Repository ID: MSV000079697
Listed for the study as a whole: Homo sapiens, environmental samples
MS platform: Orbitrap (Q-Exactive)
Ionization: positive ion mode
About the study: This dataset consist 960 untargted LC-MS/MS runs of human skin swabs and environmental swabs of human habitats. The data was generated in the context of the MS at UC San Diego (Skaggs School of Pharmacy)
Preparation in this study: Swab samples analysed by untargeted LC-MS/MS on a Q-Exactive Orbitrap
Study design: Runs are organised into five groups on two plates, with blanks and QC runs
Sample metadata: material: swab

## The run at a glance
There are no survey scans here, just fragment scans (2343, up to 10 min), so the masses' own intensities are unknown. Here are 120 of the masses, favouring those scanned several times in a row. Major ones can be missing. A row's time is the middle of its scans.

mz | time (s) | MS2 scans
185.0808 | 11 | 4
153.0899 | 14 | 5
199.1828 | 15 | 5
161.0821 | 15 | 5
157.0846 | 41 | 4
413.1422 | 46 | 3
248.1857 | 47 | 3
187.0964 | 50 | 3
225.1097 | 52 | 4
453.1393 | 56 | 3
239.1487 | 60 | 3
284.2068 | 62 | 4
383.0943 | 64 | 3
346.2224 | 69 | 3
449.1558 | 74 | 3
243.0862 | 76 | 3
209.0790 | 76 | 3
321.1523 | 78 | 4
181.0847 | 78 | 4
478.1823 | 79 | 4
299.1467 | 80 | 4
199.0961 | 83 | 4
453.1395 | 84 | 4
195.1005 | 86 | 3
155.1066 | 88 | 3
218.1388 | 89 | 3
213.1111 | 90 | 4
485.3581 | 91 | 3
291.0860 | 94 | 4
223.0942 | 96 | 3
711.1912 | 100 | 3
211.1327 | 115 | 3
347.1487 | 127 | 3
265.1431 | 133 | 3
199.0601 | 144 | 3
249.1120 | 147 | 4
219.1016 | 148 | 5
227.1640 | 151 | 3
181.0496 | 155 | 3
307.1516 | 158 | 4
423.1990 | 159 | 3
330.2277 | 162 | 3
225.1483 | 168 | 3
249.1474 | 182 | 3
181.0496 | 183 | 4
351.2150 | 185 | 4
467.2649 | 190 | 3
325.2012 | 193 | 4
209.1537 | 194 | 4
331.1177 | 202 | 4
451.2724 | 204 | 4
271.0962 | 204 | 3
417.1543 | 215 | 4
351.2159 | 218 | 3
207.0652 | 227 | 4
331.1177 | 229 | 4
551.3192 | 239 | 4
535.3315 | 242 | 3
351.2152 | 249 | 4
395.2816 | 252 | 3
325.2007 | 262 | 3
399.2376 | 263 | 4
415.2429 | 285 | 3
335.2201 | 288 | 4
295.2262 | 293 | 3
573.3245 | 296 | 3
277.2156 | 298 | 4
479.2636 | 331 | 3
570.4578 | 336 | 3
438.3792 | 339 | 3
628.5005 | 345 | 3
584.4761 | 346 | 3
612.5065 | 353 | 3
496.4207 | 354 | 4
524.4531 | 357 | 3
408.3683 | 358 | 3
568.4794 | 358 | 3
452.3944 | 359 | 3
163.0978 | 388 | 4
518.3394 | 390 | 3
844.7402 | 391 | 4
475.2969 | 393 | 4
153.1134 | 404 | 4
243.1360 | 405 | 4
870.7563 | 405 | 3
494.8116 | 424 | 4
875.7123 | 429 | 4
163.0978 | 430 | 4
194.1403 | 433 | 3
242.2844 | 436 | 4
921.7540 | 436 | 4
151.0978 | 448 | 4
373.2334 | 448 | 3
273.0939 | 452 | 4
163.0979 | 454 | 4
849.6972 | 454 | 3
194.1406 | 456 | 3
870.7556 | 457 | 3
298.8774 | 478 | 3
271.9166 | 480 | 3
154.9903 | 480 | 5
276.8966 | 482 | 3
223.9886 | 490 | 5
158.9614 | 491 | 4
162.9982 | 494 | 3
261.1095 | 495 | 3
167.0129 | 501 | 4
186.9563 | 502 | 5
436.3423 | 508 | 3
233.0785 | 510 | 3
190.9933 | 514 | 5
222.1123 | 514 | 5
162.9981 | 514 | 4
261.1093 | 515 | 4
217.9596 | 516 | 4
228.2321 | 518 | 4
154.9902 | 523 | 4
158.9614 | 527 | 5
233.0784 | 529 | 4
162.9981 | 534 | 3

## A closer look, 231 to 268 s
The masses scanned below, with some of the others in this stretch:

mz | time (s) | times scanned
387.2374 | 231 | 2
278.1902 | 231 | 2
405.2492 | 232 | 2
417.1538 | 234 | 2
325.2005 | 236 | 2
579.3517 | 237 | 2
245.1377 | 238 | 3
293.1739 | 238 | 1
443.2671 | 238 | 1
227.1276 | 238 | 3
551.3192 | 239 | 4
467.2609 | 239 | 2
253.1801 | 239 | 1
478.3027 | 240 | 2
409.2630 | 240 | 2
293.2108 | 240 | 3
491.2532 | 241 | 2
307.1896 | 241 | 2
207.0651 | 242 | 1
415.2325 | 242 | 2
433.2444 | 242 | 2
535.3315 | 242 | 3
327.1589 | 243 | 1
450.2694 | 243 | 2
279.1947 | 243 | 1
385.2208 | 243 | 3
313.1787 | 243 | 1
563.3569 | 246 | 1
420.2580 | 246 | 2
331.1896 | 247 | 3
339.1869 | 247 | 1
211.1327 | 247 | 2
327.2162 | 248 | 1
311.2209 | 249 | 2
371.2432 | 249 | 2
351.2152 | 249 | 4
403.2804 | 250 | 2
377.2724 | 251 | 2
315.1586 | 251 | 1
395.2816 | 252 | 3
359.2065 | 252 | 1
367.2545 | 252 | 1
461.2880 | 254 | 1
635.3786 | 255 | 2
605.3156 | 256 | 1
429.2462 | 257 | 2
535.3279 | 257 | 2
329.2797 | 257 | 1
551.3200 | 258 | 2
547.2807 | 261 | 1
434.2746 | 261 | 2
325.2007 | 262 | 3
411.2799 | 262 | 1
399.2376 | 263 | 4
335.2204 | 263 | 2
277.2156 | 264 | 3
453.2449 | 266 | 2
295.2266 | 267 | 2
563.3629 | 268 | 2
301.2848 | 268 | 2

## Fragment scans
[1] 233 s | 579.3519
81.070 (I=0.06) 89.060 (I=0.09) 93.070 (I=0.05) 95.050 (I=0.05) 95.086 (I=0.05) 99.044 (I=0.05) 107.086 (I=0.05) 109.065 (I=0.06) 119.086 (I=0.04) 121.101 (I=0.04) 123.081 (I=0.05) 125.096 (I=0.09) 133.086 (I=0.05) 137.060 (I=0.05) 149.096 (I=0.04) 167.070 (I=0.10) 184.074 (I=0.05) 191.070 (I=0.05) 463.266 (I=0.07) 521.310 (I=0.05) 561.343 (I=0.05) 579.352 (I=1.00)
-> Precursor ion composition C32H51O9+; no structure assigned.
Peak formulas, by exact mass:
- 81.070 C6H9+
- 93.070 C7H9+
- 95.050 C6H7O+
- 95.086 C7H11+
- 99.044 C5H7O2+
- 107.086 C8H11+
- 109.065 C7H9O+
- 119.086 C9H11+
- 121.101 C9H13+
- 137.060 C8H9O2+
- 149.096 C10H13O+
- 167.070 C9H11O3+
- 191.070 C11H11O3+
- 521.310 C29H45O8+ (loss of C3H6O)
- 561.343 C32H49O8+ (loss of H2O)
- 579.352 C32H51O9+ (precursor)

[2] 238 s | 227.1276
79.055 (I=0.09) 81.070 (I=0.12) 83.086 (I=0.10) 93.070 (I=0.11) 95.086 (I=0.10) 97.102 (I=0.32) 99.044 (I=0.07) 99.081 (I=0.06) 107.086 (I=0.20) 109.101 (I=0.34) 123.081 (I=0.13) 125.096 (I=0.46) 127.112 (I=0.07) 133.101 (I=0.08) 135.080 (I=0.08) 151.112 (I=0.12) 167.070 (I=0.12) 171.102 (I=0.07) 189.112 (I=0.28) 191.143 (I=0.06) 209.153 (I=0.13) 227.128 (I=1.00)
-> The ion is C12H19O4+. May be an in-source fragment. Estimated probability 0.99.
Peak formulas, by exact mass:
- 79.055 C6H7+ (loss of C6H12O4)
- 81.070 C6H9+ (loss of C6H10O4)
- 83.086 C6H11+ (loss of C6H8O4)
- 93.070 C7H9+ (loss of C5H10O4)
- 95.086 C7H11+ (loss of C5H8O4)
- 97.102 C7H13+ (loss of C5H6O4)
- 99.044 C5H7O2+ (loss of C7H12O2)
- 99.081 C6H11O+ (loss of C6H8O3)
- 107.086 C8H11+ (loss of C4H8O4)
- 109.101 C8H13+ (loss of C4H6O4)
- 127.112 C8H15O+ (loss of C4H4O3)
- 133.101 C10H13+ (loss of C2H6O4)
- 151.112 C10H15O+ (loss of C2H4O3)
- 167.070 C9H11O3+ (loss of C3H8O)
- 171.102 C9H15O3+ (loss of C3H4O)
- 189.112 C9H17O4+ (loss of C3H2)
- 227.128 C12H19O4+ (precursor)

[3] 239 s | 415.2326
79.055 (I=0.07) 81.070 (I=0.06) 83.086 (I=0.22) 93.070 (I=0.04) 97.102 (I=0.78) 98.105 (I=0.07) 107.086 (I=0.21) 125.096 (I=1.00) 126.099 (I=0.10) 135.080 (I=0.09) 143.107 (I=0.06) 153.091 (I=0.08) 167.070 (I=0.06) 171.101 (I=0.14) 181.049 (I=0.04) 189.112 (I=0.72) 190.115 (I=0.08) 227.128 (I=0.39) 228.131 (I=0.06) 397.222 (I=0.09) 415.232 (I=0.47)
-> The ion is C21H35O8+. Estimated probability 0.94.
Peak formulas, by exact mass:
- 79.055 C6H7+
- 81.070 C6H9+
- 83.086 C6H11+
- 93.070 C7H9+
- 97.102 C7H13+
- 107.086 C8H11+
- 143.107 C8H15O2+
- 153.091 C9H13O2+
- 167.070 C9H11O3+
- 171.101 C9H15O3+
- 181.049 C9H9O4+
- 189.112 C9H17O4+
- 227.128 C12H19O4+ (loss of C9H16O4)
- 397.222 C21H33O7+ (loss of H2O)
- 415.232 C21H35O8+ (precursor)

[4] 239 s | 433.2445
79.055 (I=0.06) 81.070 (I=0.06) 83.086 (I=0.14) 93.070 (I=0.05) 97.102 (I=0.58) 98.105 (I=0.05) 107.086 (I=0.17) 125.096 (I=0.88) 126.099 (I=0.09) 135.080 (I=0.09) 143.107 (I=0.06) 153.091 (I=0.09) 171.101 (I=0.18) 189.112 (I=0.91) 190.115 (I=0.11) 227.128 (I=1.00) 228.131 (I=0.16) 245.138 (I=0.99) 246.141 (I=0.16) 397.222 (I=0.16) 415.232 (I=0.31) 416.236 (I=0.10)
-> Ion formula probably C21H37O9+.
Peak formulas, by exact mass:
- 79.055 C6H7+
- 81.070 C6H9+
- 83.086 C6H11+
- 93.070 C7H9+
- 97.102 C7H13+
- 107.086 C8H11+
- 143.107 C8H15O2+
- 153.091 C9H13O2+
- 171.101 C9H15O3+
- 189.112 C9H17O4+
- 227.128 C12H19O4+
- 245.138 C12H21O5+ (loss of C9H16O4)
- 397.222 C21H33O7+ (loss of 2 H2O)
- 415.232 C21H35O8+ (loss of H2O)

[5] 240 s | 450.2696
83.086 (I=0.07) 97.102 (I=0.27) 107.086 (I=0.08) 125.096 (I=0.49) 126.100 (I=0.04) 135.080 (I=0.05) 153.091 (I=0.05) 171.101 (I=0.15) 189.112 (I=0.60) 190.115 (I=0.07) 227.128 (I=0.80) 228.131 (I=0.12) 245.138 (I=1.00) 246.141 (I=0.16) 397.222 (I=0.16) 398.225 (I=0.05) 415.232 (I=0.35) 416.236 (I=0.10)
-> Ion formula probably C21H40NO9+.
Peak formulas, by exact mass:
- 83.086 C6H11+
- 97.102 C7H13+
- 107.086 C8H11+
- 153.091 C9H13O2+
- 171.101 C9H15O3+
- 189.112 C9H17O4+
- 227.128 C12H19O4+
- 245.138 C12H21O5+
- 397.222 C21H33O7+ (loss of 2 H2O + NH3)
- 415.232 C21H35O8+ (loss of H2O + NH3)

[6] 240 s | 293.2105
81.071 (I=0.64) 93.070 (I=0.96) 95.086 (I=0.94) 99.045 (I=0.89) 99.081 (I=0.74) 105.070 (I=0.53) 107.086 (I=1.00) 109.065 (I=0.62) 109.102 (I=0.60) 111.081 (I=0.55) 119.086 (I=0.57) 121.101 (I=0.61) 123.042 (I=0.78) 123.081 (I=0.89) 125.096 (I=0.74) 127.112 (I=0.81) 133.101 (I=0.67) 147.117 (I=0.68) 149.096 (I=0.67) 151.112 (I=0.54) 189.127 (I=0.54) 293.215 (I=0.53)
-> The ion is C18H29O3+. Estimated probability 1.00.
Peak formulas, by exact mass:
- 81.071 C6H9+
- 93.070 C7H9+
- 95.086 C7H11+ (loss of C11H18O3)
- 99.045 C5H7O2+ (loss of C13H22O)
- 99.081 C6H11O+ (loss of C12H18O2)
- 105.070 C8H9+ (loss of C10H20O3)
- 107.086 C8H11+ (loss of C10H18O3)
- 109.065 C7H9O+ (loss of C11H20O2)
- 109.102 C8H13+ (loss of C10H16O3)
- 111.081 C7H11O+ (loss of C11H18O2)
- 119.086 C9H11+ (loss of C9H18O3)
- 121.101 C9H13+ (loss of C9H16O3)
- 127.112 C8H15O+ (loss of C10H14O2)
- 133.101 C10H13+ (loss of C8H16O3)
- 147.117 C11H15+ (loss of C7H14O3)
- 149.096 C10H13O+ (loss of C8H16O2)
- 151.112 C10H15O+ (loss of C8H14O2)
- 189.127 C13H17O+ (loss of C5H12O2)
- 293.215 C18H29O3+ (precursor)

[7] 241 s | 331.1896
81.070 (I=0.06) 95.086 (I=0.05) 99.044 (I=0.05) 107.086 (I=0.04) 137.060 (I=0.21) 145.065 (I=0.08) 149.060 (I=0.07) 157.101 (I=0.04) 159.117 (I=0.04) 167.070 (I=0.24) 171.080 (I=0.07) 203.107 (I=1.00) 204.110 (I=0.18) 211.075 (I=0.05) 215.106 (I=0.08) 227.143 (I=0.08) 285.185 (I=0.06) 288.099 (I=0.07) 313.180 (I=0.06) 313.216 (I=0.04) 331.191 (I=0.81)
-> The ion is C20H27O4+. Estimated probability 1.00.
Peak formulas, by exact mass:
- 81.070 C6H9+
- 95.086 C7H11+
- 99.044 C5H7O2+
- 107.086 C8H11+
- 137.060 C8H9O2+ (loss of C12H18O2)
- 145.065 C10H9O+ (loss of C10H18O3)
- 149.060 C9H9O2+ (loss of C11H18O2)
- 157.101 C12H13+ (loss of C8H14O4)
- 159.117 C12H15+ (loss of C8H12O4)
- 167.070 C9H11O3+ (loss of C11H16O)
- 171.080 C12H11O+ (loss of C8H16O3)
- 203.107 C13H15O2+ (loss of C7H12O2)
- 215.106 C14H15O2+ (loss of C6H12O2)
- 227.143 C16H19O+ (loss of C4H8O3)
- 285.185 C19H25O2+ (loss of CH2O2)
- 313.180 C20H25O3+ (loss of H2O)
- 331.191 C20H27O4+ (precursor)

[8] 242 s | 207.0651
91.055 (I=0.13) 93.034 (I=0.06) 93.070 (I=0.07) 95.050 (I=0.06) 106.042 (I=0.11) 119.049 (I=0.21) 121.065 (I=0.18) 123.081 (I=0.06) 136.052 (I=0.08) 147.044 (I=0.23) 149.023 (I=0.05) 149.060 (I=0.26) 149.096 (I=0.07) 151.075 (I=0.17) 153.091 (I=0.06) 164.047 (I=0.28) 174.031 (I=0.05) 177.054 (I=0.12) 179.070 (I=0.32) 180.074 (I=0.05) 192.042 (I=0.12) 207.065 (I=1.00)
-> The ion is C11H11O4+. Estimated probability 1.00.
Peak formulas, by exact mass:
- 91.055 C7H7+ (loss of C4H4O4)
- 93.034 C6H5O+ (loss of C5H6O3)
- 93.070 C7H9+ (loss of C4H2O4)
- 95.050 C6H7O+ (loss of C5H4O3)
- 106.042 C7H6O+•
- 119.049 C8H7O+ (loss of C3H4O3)
- 121.065 C8H9O+ (loss of C3H2O3)
- 136.052 C8H8O2+•
- 147.044 C9H7O2+ (loss of C2H4O2)
- 149.023 C8H5O3+ (loss of C3H6O)
- 149.060 C9H9O2+ (loss of C2H2O2)
- 151.075 C9H11O2+ (loss of C2O2)
- 164.047 C9H8O3+•
- 174.031 C10H6O3+•
- 177.054 C10H9O3+ (loss of CH2O)
- 179.070 C10H11O3+ (loss of CO)
- 192.042 C10H8O4+•
- 207.065 C11H11O4+ (precursor)

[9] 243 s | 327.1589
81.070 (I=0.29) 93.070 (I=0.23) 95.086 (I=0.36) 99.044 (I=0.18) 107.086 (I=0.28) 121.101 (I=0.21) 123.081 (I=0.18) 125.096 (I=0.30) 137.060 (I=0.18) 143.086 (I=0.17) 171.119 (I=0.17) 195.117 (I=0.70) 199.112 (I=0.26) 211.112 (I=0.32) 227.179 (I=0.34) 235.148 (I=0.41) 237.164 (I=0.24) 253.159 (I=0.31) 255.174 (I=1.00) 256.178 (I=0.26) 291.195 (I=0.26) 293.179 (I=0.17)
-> Neutral losses: C2H2O3 to 253.159, C5H8O4 to 195.117. Candidate ion formulas, none certain: C20H23O4+ 0.74. Under C20H23O4+: fragments: 255.174 C18H23O+, 253.159 C18H21O+, 237.164 C18H21+, 235.148 C18H19+, 227.179 C17H23+, 211.112 C15H15O+, 199.112 C14H15O+, 195.117 C15H15+, 143.086 C11H11+, 137.060 C8H9O2+, 121.101 C9H13+, 107.086 C8H11+, 99.044 C5H7O2+, 95.086 C7H11+, 93.070 C7H9+, 81.070 C6H9+. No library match.

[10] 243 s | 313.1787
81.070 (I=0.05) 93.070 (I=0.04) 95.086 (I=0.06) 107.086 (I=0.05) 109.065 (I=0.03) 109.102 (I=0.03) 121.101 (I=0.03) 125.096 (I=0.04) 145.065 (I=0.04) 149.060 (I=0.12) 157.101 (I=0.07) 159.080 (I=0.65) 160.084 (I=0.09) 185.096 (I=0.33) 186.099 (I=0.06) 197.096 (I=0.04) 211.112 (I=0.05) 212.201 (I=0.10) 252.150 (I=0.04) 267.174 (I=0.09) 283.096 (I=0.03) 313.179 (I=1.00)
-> Ion C20H25O3+, likely [M+H]+ of C20H24O3; structure open. Estimated probability 0.77.
Peak formulas, by exact mass:
- 81.070 C6H9+
- 93.070 C7H9+
- 95.086 C7H11+
- 107.086 C8H11+
- 109.065 C7H9O+
- 109.102 C8H13+
- 121.101 C9H13+ (loss of C11H12O3)
- 145.065 C10H9O+ (loss of C10H16O2)
- 149.060 C9H9O2+ (loss of C11H16O)
- 157.101 C12H13+ (loss of C8H12O3)
- 159.080 C11H11O+ (loss of C9H14O2)
- 185.096 C13H13O+ (loss of C7H12O2)
- 197.096 C14H13O+ (loss of C6H12O2)
- 211.112 C15H15O+ (loss of C5H10O2)
- 267.174 C19H23O+ (loss of CH2O2)
- 313.179 C20H25O3+ (precursor)
Chance of each structure:
- 0.11 Cc1c2c(cc3occc13)C1(C)CCCC(C)(C(=O)O)C1CC2 as [M+H]+
- 0.03 C=C(CO)c1ccc2c(c1)C(O)CC1C(C)(C(=O)O)CCCC21C as [M+H-H2O]+
- 0.86 something else

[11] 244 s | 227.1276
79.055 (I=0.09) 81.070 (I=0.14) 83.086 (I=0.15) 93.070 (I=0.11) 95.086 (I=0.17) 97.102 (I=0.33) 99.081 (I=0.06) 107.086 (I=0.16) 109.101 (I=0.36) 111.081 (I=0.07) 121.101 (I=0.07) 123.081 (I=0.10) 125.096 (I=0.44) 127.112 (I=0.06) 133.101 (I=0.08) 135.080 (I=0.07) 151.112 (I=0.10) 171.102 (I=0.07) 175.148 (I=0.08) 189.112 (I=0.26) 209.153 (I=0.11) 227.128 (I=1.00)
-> The ion is C12H19O4+. May be an in-source fragment. Estimated probability 0.99.
Peak formulas, by exact mass:
- 79.055 C6H7+ (loss of C6H12O4)
- 81.070 C6H9+ (loss of C6H10O4)
- 83.086 C6H11+ (loss of C6H8O4)
- 93.070 C7H9+ (loss of C5H10O4)
- 95.086 C7H11+ (loss of C5H8O4)
- 97.102 C7H13+ (loss of C5H6O4)
- 99.081 C6H11O+ (loss of C6H8O3)
- 107.086 C8H11+ (loss of C4H8O4)
- 109.101 C8H13+ (loss of C4H6O4)
- 111.081 C7H11O+ (loss of C5H8O3)
- 121.101 C9H13+ (loss of C3H6O4)
- 127.112 C8H15O+ (loss of C4H4O3)
- 133.101 C10H13+ (loss of C2H6O4)
- 151.112 C10H15O+ (loss of C2H4O3)
- 171.102 C9H15O3+ (loss of C3H4O)
- 189.112 C9H17O4+ (loss of C3H2)
- 227.128 C12H19O4+ (precursor)

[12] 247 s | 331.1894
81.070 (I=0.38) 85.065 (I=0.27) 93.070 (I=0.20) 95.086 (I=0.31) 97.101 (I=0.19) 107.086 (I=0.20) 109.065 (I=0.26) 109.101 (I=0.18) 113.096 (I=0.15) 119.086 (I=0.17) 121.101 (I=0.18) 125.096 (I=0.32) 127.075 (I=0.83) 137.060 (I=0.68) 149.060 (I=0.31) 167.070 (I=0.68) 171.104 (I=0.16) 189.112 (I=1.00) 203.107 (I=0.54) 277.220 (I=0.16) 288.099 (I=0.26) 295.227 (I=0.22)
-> By mass alone: 127.075 C7H11O2+, 121.101 C9H13+, 119.086 C9H11+, 113.096 C7H13O+, 109.101 C8H13+, 109.065 C7H9O+, 107.086 C8H11+, 97.101 C7H13+, 95.086 C7H11+, 93.070 C7H9+, 85.065 C5H9O+, 81.070 C6H9+. Candidate ion formulas, none certain: C20H27O4+ 0.44. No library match.

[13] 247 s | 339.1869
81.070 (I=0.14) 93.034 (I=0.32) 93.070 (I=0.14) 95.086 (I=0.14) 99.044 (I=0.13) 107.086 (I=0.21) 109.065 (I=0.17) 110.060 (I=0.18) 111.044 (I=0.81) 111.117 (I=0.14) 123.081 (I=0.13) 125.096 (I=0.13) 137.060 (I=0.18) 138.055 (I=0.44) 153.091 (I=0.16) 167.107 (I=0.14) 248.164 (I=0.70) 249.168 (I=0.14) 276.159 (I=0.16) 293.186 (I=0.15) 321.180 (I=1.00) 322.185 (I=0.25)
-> By mass alone: 138.055 C7H8NO2+, 111.117 C8H15+, 111.044 C6H7O2+, 110.060 C6H8NO+, 109.065 C7H9O+, 107.086 C8H11+, 99.044 C5H7O2+, 95.086 C7H11+, 93.070 C7H9+, 93.034 C6H5O+, 81.070 C6H9+. No formula scored well. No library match.

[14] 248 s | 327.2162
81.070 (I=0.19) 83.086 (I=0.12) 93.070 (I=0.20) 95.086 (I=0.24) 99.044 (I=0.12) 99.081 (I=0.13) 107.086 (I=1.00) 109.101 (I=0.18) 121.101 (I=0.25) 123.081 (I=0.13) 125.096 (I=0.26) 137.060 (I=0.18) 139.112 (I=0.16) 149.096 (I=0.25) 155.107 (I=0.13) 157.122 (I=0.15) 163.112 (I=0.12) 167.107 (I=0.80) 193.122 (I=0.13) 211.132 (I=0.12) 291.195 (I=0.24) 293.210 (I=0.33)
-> The ion is C18H31O5+. Estimated probability 0.97.
Peak formulas, by exact mass:
- 81.070 C6H9+
- 83.086 C6H11+
- 93.070 C7H9+
- 95.086 C7H11+
- 99.044 C5H7O2+
- 99.081 C6H11O+
- 107.086 C8H11+
- 109.101 C8H13+
- 121.101 C9H13+
- 137.060 C8H9O2+ (loss of C10H22O3)
- 139.112 C9H15O+ (loss of C9H16O4)
- 149.096 C10H13O+ (loss of C8H18O4)
- 155.107 C9H15O2+ (loss of C9H16O3)
- 157.122 C9H17O2+ (loss of C9H14O3)
- 163.112 C11H15O+ (loss of C7H16O4)
- 167.107 C10H15O2+ (loss of C8H16O3)
- 193.122 C12H17O2+ (loss of C6H14O3)
- 211.132 C12H19O3+ (loss of C6H12O2)
- 291.195 C18H27O3+ (loss of 2 H2O)

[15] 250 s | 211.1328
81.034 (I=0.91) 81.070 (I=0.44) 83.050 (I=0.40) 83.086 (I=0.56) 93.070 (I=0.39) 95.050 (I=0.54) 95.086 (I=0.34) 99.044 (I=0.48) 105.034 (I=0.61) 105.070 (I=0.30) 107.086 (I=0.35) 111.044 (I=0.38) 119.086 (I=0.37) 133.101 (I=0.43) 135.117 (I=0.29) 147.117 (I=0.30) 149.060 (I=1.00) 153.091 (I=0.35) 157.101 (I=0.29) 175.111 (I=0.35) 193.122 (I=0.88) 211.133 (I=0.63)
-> The ion is C12H19O3+. Estimated probability 1.00.
Peak formulas, by exact mass:
- 81.034 C5H5O+ (loss of C7H14O2)
- 81.070 C6H9+ (loss of C6H10O3)
- 83.050 C5H7O+ (loss of C7H12O2)
- 83.086 C6H11+ (loss of C6H8O3)
- 93.070 C7H9+ (loss of C5H10O3)
- 95.050 C6H7O+ (loss of C6H12O2)
- 95.086 C7H11+ (loss of C5H8O3)
- 99.044 C5H7O2+ (loss of C7H12O)
- 105.034 C7H5O+
- 105.070 C8H9+ (loss of C4H10O3)
- 107.086 C8H11+ (loss of C4H8O3)
- 111.044 C6H7O2+ (loss of C6H12O)
- 119.086 C9H11+ (loss of C3H8O3)
- 133.101 C10H13+ (loss of C2H6O3)
- 135.117 C10H15+ (loss of C2H4O3)
- 147.117 C11H15+ (loss of CH2O2 + H2O)
- 149.060 C9H9O2+
- 153.091 C9H13O2+ (loss of C3H6O)
- 157.101 C12H13+ (loss of 3 H2O)
- 175.111 C12H15O+ (loss of 2 H2O)
- 193.122 C12H17O2+ (loss of H2O)
- 211.133 C12H19O3+ (precursor)

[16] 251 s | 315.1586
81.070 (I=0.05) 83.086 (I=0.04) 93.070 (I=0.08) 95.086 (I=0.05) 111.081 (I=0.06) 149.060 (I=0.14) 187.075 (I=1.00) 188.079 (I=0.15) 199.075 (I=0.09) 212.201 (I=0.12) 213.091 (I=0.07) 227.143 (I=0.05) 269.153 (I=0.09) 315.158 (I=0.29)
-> [M+H]+ of C19H22O4; a weak lead is CC(=O)c1ccc2c(c1)C(=O)CC1C(C)(C(=O)O)CCCC21C or something close to it. Estimated probability 0.50.
Peak formulas, by exact mass:
- 81.070 C6H9+
- 83.086 C6H11+
- 93.070 C7H9+
- 95.086 C7H11+
- 111.081 C7H11O+
- 149.060 C9H9O2+ (loss of C10H14O2)
- 187.075 C12H11O2+ (loss of C7H12O2)
- 199.075 C13H11O2+ (loss of C6H12O2)
- 213.091 C14H13O2+ (loss of C5H10O2)
- 227.143 C16H19O+ (loss of C3H4O3)
- 269.153 C18H21O2+ (loss of CH2O2)
- 315.158 C19H23O4+ (precursor)
Chance of each structure for C19H22O4 [M+H]+:
- 0.26 CC(=O)c1ccc2c(c1)C(=O)CC1C(C)(C(=O)O)CCCC21C
- 0.74 something else

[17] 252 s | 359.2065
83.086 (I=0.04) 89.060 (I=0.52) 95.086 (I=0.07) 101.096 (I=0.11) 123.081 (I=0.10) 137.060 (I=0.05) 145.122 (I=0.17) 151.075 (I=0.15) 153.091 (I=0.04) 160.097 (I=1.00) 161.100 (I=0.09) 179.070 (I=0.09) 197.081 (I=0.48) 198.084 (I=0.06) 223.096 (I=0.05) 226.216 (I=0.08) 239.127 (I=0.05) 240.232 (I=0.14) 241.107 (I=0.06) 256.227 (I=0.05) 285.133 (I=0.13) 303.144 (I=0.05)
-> Ion C18H31O7+, likely [M+H]+ of C18H30O7; structure open. Estimated probability 0.89.
Peak formulas, by exact mass:
- 83.086 C6H11+
- 89.060 C4H9O2+
- 95.086 C7H11+
- 101.096 C6H13O+
- 137.060 C8H9O2+
- 145.122 C8H17O2+
- 151.075 C9H11O2+
- 153.091 C9H13O2+
- 179.070 C10H11O3+
- 197.081 C10H13O4+ (loss of C8H18O3)
- 239.127 C13H19O4+ (loss of C5H12O3)
- 241.107 C12H17O5+ (loss of C6H14O2)
- 285.133 C14H21O6+ (loss of C4H10O)
- 303.144 C14H23O7+ (loss of C4H8)

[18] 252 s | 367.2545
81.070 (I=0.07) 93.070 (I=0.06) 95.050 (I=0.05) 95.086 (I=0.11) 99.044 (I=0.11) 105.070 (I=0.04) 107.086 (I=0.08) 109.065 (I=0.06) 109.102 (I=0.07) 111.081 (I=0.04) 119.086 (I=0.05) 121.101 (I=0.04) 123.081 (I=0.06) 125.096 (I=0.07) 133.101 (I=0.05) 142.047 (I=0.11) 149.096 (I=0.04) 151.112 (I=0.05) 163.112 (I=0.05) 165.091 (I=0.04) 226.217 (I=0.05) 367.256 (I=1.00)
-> Ion C18H36N2NaO4+, likely [M+Na]+ of C18H36N2O4; structure open. Estimated probability 0.86.
Peak formulas, by exact mass:
- 81.070 C6H9+
- 93.070 C7H9+
- 95.050 C6H7O+
- 95.086 C7H11+
- 99.044 C5H7O2+
- 105.070 C8H9+
- 107.086 C8H11+
- 109.065 C7H9O+
- 109.102 C8H13+
- 111.081 C7H11O+
- 119.086 C9H11+
- 121.101 C9H13+
- 133.101 C10H13+
- 142.047 C4H9NNaO3+
- 149.096 C10H13O+
- 151.112 C10H15O+
- 163.112 C11H15O+
- 165.091 C10H13O2+
- 226.217 C14H28NO+ (loss of C4H8NNaO3)
- 367.256 C18H36N2NaO4+ (precursor)
Chance of each structure for C18H36N2O4 [M+Na]+:
- 0.45 CCCCCCCCCCCC(=O)NCCN(CCO)CC(=O)O
- 0.55 something else

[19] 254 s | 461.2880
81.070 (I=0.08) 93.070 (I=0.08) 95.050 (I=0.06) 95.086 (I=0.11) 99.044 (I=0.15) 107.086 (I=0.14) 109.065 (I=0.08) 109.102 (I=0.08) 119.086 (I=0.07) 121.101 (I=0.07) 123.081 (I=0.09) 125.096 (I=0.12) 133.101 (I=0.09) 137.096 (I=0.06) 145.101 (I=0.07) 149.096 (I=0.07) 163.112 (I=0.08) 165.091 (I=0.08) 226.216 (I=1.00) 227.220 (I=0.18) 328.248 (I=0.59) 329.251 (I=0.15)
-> By mass alone: 163.112 C11H15O+, 149.096 C10H13O+, 145.101 C11H13+, 137.096 C9H13O+, 133.101 C10H13+, 121.101 C9H13+, 119.086 C9H11+, 109.102 C8H13+, 109.065 C7H9O+, 107.086 C8H11+, 99.044 C5H7O2+, 95.086 C7H11+, 95.050 C6H7O+, 93.070 C7H9+, 81.070 C6H9+. No formula scored well. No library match.

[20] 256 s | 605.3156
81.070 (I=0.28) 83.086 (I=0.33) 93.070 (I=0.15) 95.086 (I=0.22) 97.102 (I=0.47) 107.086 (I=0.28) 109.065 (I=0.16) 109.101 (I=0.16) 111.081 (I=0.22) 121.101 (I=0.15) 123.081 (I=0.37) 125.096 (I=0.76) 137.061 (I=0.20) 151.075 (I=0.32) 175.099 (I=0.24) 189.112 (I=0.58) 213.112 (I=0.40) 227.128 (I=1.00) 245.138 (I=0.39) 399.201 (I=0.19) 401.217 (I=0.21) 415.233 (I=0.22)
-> Candidate ion formulas, none certain: C29H49O13+ 0.67. Under C29H49O13+: peaks explained: 415.233 C21H35O8+, 401.217 C20H33O8+, 399.201 C20H31O8+, 245.138 C12H21O5+, 227.128 C12H19O4+, 213.112 C11H17O4+, 189.112 C9H17O4+, 151.075 C9H11O2+, 121.101 C9H13+, 111.081 C7H11O+, 109.101 C8H13+, 109.065 C7H9O+, 107.086 C8H11+, 97.102 C7H13+, 95.086 C7H11+, 93.070 C7H9+, 83.086 C6H11+, 81.070 C6H9+. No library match.

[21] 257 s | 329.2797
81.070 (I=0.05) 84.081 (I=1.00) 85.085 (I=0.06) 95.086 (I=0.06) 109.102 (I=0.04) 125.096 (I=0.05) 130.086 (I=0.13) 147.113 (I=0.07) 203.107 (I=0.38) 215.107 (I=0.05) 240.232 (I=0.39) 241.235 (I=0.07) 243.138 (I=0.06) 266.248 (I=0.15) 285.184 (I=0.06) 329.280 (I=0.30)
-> Ion C18H37N2O3+, likely [M+H]+ of C18H36N2O3; structure open. Estimated probability 0.87. Class: Carboxylic acids and derivatives.
Peak formulas, by exact mass:
- 81.070 C6H9+
- 84.081 C5H10N+
- 95.086 C7H11+
- 109.102 C8H13+
- 130.086 C6H12NO2+ (loss of C12H25NO)
- 147.113 C6H15N2O2+ (loss of C12H22O)
- 240.232 C15H30NO+ (loss of C3H7NO2)
- 266.248 C17H32NO+ (loss of CH5NO2)
- 329.280 C18H37N2O3+ (precursor)
Chance of each structure for C18H36N2O3 [M+H]+:
- 0.26 Lauroyl Lysine, CCCCCCCCCCCC(=O)NCCCCC(N)C(=O)O
- 0.08 Lys-C12:0, CCCCCCCCCCCC(=O)NC(CCCCN)C(=O)O
- 0.66 something else

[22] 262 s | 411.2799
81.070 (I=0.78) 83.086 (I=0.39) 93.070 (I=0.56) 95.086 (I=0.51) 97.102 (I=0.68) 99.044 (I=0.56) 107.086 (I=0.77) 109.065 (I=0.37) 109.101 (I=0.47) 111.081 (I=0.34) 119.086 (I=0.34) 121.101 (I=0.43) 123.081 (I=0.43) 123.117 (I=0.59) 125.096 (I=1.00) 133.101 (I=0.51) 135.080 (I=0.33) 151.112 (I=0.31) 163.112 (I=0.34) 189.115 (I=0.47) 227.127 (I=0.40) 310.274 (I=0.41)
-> By mass alone: 163.112 C11H15O+, 151.112 C10H15O+, 133.101 C10H13+, 123.117 C9H15+, 121.101 C9H13+, 119.086 C9H11+, 111.081 C7H11O+, 109.101 C8H13+, 109.065 C7H9O+, 107.086 C8H11+, 99.044 C5H7O2+, 97.102 C7H13+, 95.086 C7H11+, 93.070 C7H9+, 83.086 C6H11+, 81.070 C6H9+. No formula scored well. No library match.

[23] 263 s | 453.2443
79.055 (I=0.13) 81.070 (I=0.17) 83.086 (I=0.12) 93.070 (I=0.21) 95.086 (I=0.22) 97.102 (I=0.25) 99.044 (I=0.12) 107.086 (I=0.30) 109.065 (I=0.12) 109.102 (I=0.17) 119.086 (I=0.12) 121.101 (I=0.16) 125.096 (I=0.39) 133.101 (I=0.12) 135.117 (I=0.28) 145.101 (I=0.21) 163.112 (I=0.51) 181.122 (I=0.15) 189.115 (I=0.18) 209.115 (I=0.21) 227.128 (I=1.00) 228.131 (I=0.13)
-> Ion formula probably C22H38NaO8+. Another ion of the same compound would help confirm this. Estimated probability 0.85.
Peak formulas, by exact mass:
- 79.055 C6H7+
- 81.070 C6H9+
- 83.086 C6H11+
- 93.070 C7H9+
- 95.086 C7H11+
- 97.102 C7H13+
- 99.044 C5H7O2+
- 107.086 C8H11+
- 109.065 C7H9O+
- 109.102 C8H13+
- 119.086 C9H11+
- 121.101 C9H13+
- 133.101 C10H13+
- 135.117 C10H15+
- 145.101 C11H13+
- 163.112 C11H15O+
- 181.122 C11H17O2+
- 209.115 C10H18NaO3+
- 227.128 C12H19O4+

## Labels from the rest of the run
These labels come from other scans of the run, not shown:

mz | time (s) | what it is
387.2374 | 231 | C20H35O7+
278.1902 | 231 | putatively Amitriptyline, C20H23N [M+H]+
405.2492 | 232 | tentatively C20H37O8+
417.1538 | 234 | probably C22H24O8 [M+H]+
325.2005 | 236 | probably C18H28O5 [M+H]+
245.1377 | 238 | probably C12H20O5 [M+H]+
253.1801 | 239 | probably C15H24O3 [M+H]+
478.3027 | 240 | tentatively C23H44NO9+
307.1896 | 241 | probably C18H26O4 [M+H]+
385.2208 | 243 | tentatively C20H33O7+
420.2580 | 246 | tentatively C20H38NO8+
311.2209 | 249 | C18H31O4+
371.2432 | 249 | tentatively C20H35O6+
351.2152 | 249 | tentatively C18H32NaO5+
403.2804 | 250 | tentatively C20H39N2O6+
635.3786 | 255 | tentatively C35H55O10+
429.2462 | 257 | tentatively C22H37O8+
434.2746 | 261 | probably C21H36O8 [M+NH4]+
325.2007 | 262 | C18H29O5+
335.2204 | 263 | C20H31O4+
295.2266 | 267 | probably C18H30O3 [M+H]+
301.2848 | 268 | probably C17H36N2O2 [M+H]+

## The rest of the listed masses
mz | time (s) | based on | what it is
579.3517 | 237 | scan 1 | C32H51O9+
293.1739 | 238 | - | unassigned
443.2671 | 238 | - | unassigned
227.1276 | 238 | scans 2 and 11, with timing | probably [M+H-H2O]+ of the molecule that gives 245.1377 (C12H20O5)
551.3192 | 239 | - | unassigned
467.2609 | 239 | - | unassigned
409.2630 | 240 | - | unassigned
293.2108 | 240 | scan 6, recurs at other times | C18H29O3+ (perhaps background, or a peak's tail)
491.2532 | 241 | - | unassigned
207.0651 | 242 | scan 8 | C11H11O4+
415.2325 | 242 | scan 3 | C21H35O8+
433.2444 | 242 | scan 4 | tentatively C21H37O9+
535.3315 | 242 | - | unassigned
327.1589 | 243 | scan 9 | unassigned
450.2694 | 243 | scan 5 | tentatively C21H40NO9+
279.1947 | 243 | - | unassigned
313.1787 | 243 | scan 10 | probably C20H24O3 [M+H]+
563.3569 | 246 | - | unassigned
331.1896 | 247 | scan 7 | C20H27O4+
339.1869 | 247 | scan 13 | unassigned
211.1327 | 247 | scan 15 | C12H19O3+
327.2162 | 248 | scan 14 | C18H31O5+
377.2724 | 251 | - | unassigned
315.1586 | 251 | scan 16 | tentatively CC(=O)c1ccc2c(c1)C(=O)CC1C(C)(C(=O)O)CCCC21C or an isomer, C19H22O4 [M+H]+
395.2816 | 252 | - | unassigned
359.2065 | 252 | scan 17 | probably C18H30O7 [M+H]+
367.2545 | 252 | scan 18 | probably C18H36N2O4 [M+Na]+
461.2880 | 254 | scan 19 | unassigned
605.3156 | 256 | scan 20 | unassigned
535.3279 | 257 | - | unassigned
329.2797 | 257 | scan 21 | probably C18H36N2O3 [M+H]+
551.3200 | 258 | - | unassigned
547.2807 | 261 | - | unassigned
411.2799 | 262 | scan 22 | unassigned
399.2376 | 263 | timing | probably [M+H-H2O]+ of the molecule that gives 434.2746 (C21H36O8)
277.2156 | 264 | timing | probably [M+H-H2O]+ of the molecule that gives 295.2266 (C18H30O3)
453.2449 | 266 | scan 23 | tentatively C22H38NaO8+
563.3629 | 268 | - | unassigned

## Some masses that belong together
- At 238 s, 2 masses probably come from one molecule, C12H20O5: 245.1377 [M+H]+ and 227.1276 [M+H-H2O]+.
- At 261 s, 2 masses probably come from one molecule, C21H36O8: 434.2746 [M+NH4]+ and 399.2376 [M+H-H2O]+.
- At 267 s, 2 masses probably come from one molecule, C18H30O3: 295.2266 [M+H]+ and 277.2156 [M+H-H2O]+.